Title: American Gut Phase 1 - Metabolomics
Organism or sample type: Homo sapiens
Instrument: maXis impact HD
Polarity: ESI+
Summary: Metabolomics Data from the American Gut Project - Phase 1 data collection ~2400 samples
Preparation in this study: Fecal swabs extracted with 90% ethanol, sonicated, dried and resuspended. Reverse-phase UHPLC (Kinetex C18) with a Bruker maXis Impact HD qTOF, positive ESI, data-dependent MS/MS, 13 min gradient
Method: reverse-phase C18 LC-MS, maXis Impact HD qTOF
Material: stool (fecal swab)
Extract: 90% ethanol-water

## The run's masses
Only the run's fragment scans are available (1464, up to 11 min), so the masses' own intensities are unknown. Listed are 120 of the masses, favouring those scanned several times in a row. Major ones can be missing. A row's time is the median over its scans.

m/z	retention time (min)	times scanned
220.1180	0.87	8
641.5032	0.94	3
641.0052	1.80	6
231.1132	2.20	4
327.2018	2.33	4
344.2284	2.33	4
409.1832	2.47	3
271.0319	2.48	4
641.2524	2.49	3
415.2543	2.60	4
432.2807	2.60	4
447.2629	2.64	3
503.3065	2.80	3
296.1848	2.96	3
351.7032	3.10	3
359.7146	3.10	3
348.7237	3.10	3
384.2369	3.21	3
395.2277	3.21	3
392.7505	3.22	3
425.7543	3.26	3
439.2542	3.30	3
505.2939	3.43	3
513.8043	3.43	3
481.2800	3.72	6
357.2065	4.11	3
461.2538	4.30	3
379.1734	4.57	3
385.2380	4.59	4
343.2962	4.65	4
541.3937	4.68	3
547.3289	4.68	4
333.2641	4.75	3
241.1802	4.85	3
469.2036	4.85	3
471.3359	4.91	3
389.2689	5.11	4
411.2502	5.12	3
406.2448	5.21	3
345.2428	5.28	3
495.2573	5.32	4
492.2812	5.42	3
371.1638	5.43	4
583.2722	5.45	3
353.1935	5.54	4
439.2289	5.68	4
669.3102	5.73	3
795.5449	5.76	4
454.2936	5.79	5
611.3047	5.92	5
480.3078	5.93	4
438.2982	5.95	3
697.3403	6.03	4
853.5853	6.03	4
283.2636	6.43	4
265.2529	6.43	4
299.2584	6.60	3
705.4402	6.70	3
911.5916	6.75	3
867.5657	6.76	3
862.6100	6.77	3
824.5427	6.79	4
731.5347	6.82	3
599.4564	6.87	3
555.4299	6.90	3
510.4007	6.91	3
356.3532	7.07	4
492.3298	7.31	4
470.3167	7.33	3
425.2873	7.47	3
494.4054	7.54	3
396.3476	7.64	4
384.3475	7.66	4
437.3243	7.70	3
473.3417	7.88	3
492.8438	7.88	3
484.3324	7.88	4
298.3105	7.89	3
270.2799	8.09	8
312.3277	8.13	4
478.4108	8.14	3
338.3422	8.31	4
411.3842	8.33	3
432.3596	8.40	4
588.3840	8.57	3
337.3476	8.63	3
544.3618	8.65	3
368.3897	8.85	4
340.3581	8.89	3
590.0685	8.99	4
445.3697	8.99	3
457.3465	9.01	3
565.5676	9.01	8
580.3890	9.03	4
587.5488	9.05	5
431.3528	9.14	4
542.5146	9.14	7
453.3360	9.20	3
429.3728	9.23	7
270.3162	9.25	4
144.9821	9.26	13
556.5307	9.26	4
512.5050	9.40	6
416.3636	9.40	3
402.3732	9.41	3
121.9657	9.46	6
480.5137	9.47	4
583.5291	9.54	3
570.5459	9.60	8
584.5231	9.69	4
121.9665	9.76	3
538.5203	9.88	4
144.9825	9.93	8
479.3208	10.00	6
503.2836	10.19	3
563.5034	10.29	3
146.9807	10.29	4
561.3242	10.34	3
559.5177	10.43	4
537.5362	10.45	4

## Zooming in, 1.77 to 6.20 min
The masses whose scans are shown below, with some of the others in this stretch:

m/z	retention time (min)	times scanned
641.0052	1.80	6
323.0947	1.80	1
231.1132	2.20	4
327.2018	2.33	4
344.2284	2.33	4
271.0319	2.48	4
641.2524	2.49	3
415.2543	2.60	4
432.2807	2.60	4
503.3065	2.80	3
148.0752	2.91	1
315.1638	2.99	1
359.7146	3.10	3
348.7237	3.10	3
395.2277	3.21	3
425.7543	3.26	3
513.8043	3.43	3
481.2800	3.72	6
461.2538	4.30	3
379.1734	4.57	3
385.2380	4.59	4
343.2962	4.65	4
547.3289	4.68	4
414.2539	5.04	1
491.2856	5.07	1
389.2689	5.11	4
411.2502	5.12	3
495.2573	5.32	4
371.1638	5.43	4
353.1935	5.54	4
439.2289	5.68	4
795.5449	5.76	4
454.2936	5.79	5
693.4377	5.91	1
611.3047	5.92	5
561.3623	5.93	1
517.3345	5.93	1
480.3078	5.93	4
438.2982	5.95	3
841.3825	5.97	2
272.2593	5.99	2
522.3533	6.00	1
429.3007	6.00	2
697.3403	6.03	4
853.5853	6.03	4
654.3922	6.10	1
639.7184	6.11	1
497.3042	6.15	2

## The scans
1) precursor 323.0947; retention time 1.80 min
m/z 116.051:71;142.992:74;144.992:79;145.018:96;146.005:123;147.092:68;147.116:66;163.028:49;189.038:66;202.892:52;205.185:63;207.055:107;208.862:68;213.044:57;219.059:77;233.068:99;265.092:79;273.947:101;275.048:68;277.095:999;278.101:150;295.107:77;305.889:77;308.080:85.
Low-mass fragments fit 147.116 C11H15+. No confident formula. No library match.

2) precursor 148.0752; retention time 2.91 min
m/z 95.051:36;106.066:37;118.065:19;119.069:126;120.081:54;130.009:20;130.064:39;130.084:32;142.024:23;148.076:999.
Ion C9H10NO+, likely [M+H]+ of C9H9NO; structure open.

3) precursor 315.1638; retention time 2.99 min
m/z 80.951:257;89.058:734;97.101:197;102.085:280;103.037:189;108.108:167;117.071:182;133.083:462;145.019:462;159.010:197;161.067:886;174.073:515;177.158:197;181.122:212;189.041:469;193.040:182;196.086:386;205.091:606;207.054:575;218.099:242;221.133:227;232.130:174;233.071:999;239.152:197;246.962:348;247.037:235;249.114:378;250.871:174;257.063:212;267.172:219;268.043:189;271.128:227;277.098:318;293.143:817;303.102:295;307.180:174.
Low-mass fragments fit 117.071 C9H9+, 97.101 C7H13+. No confident formula. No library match.

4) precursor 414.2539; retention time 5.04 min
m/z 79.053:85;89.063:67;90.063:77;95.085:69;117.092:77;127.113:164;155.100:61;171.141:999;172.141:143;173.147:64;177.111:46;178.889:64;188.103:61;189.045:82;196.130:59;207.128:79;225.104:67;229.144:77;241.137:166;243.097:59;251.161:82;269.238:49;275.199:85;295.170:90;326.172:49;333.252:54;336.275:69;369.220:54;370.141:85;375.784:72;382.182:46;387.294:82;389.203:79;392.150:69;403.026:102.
Low-mass fragments fit 117.092 C6H13O2+, 95.085 C7H11+. No confident formula. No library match.

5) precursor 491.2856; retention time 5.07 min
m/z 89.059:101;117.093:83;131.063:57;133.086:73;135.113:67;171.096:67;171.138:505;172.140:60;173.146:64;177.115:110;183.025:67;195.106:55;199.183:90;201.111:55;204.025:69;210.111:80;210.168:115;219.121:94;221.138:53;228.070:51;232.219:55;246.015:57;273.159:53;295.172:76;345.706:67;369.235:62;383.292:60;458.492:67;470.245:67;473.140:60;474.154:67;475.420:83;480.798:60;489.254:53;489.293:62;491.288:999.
Low-mass fragments fit 171.138 C10H19O2+, 133.086 C6H13O3+, 89.059 C4H9O2+. Often a marker: 89.059 (polyethylene glycol unit); isomers are possible. No confident formula. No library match.

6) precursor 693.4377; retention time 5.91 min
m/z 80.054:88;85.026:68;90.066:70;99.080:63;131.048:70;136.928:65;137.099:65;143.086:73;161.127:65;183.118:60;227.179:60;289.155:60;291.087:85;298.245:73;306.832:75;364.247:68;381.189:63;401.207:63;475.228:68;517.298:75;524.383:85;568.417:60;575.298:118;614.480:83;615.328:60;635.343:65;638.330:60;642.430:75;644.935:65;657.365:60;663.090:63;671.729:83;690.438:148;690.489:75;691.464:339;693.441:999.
Ion formula probably C30H65N2O15+. Another ion of the same compound would help confirm this.

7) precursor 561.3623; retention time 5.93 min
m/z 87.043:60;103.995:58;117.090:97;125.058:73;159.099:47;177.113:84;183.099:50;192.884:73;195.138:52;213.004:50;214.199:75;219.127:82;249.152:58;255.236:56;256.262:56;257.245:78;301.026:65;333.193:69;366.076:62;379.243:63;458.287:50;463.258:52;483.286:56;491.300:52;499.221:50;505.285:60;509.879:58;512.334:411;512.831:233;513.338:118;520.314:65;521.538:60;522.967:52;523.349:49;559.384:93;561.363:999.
Ion formula probably C27H54NaO10+. Another ion of the same compound would help confirm this.

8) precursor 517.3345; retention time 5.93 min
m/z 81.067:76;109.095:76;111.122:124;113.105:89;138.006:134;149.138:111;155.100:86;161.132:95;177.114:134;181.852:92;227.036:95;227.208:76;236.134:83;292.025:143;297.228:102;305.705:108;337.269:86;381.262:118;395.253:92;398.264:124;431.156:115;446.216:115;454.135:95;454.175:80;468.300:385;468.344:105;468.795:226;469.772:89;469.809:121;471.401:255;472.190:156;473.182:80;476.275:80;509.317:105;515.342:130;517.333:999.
Losses from the precursor: C6H12O6 to 337.269. Low-mass fragments fit 161.132 C12H17+, 149.138 C5H17N4O+. No confident formula. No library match.

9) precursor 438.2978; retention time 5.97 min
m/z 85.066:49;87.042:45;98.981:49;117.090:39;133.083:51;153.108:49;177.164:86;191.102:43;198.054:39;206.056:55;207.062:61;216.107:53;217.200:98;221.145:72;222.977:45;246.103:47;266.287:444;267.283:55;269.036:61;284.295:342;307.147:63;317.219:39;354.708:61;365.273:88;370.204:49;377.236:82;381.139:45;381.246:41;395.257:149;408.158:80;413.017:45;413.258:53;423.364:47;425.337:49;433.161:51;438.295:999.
Ion formula probably C21H45NO6P+.

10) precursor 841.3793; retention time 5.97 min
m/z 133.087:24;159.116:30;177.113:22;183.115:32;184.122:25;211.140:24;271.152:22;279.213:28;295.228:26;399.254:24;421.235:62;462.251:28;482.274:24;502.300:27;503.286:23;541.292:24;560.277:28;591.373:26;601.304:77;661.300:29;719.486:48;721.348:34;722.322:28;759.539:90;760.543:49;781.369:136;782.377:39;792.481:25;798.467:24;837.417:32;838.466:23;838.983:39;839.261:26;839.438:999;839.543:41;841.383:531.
Ion formula probably C39H62NaO18+. Another ion of the same compound would help confirm this. Some main peaks are unassigned, so the spectrum may be mixed.

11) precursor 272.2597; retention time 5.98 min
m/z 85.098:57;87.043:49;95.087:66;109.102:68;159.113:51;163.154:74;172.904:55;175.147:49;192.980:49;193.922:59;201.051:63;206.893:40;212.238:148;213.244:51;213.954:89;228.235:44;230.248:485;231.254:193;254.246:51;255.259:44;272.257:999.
The ion is C16H34NO2+. This scan alone may not settle the call.

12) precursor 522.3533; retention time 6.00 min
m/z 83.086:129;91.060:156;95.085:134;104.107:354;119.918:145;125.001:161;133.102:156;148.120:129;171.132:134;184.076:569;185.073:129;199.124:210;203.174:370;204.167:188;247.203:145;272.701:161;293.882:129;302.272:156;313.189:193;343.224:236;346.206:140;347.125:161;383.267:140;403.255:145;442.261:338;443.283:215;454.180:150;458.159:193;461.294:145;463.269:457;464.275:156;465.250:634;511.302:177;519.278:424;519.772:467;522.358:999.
Low-mass fragments fit 133.102 C10H13+, 104.107 C5H14NO+, 95.085 C7H11+, 83.086 C6H11+. Often a marker: 104.107 (choline); isomers are possible. No confident formula. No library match.

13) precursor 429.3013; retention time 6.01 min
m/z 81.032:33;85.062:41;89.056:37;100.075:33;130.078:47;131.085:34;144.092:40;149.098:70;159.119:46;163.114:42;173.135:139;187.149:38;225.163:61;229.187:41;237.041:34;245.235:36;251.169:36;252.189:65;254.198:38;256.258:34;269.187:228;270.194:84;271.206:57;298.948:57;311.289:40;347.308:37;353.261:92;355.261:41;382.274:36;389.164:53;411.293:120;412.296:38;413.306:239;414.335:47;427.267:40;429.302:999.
Ion formula probably C27H41O4+.

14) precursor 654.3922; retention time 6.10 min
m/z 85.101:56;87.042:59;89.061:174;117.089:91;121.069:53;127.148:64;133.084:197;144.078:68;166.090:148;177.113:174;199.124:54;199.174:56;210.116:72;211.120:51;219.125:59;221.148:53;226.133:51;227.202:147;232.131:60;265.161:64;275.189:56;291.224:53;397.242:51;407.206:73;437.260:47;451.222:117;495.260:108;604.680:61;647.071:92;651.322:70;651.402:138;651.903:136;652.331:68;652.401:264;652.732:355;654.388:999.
Low-mass fragments fit 127.148 C9H19+, 85.101 C6H13+. No confident formula. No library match.

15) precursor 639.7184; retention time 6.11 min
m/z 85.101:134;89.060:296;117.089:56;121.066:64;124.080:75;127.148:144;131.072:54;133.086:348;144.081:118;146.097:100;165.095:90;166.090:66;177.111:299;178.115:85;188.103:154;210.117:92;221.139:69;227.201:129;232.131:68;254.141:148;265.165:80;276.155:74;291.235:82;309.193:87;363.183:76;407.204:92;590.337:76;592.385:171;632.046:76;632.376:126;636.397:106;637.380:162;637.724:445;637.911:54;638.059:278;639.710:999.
Low-mass fragments fit 146.097 C10H12N+, 144.081 C10H10N+, 133.086 C6H13O3+, 127.148 C9H19+, 89.060 C4H9O2+, 85.101 C6H13+. Often a marker: 133.086 (polyethylene glycol unit), 89.060 (polyethylene glycol unit); isomers are possible. No confident formula. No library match.

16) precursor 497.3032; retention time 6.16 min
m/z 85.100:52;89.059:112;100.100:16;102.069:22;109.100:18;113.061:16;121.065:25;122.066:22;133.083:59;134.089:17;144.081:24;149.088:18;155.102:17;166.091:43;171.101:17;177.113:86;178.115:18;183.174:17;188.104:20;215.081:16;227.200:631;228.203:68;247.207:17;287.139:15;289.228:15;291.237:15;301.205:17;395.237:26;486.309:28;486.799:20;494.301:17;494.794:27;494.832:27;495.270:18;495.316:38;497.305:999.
Low-mass fragments fit 89.059 C4H9O2+, 85.100 C6H13+. Often a marker: 89.059 (polyethylene glycol unit); isomers are possible. No confident formula. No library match.

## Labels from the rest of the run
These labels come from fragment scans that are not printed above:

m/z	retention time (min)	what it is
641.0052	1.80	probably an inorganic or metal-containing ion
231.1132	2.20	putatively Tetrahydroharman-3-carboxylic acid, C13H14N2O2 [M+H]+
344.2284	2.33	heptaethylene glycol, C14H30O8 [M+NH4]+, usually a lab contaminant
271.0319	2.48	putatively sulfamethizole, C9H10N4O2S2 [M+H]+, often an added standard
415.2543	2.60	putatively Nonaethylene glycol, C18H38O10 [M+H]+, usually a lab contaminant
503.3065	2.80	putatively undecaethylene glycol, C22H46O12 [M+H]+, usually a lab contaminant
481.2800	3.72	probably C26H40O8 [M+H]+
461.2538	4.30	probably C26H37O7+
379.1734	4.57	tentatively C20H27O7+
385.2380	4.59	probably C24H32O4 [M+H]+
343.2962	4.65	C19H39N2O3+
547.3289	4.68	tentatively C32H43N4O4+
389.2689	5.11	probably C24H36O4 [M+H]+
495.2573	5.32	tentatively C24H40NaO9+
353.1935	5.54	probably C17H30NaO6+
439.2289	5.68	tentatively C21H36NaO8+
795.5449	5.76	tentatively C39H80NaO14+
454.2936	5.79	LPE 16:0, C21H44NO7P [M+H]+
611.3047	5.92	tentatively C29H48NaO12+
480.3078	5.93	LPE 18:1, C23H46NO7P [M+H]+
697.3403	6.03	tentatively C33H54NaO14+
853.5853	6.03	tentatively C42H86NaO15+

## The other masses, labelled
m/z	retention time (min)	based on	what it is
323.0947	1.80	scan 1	unknown
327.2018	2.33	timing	probably [M+H]+ of the molecule that gives 344.2284 (heptaethylene glycol), usually a lab contaminant
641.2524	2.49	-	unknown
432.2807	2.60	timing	probably [M+NH4]+ of the molecule that gives 415.2543 (putatively Nonaethylene glycol), usually a lab contaminant
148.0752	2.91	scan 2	probably C9H9NO [M+H]+
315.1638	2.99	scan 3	unknown
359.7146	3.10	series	probably an ethoxylated polymer, in a series with steps of C2H4O
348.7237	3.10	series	probably an ethoxylated polymer, in a series with steps of C2H4O
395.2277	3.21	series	probably an ethoxylated polymer, in a series with steps of C2H4O
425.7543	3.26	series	probably an ethoxylated polymer, in a series with steps of C2H4O
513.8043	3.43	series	probably an ethoxylated polymer, in a series with steps of C2H4O
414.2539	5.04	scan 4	unknown
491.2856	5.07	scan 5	unknown
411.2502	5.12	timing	probably [M+Na]+ of the molecule that gives 389.2689 (C24H36O4)
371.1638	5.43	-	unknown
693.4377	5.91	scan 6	tentatively C30H65N2O15+
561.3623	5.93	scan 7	tentatively C27H54NaO10+, in a PEG-type series, so probably a contaminant
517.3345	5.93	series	probably an ethoxylated polymer, in a series with steps of C2H4O
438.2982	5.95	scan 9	tentatively C21H45NO6P+
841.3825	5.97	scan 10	tentatively C39H62NaO18+ (the spectrum may be mixed)
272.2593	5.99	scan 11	probably C16H34NO2+
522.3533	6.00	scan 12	unknown
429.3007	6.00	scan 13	tentatively C27H41O4+
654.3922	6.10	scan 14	unknown
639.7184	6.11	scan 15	unknown
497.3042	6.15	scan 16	unknown

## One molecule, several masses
- At 2.33 min, 2 masses probably come from one molecule, heptaethylene glycol (C14H30O8), usually a lab contaminant: 344.2284 [M+NH4]+ and 327.2018 [M+H]+.
- At 2.60 min, 2 masses probably come from one molecule, putatively Nonaethylene glycol (C18H38O10), usually a lab contaminant: 415.2543 [M+H]+ and 432.2807 [M+NH4]+.
- At 5.11 min, 2 masses probably come from one molecule, C24H36O4: 389.2689 [M+H]+ and 411.2502 [M+Na]+.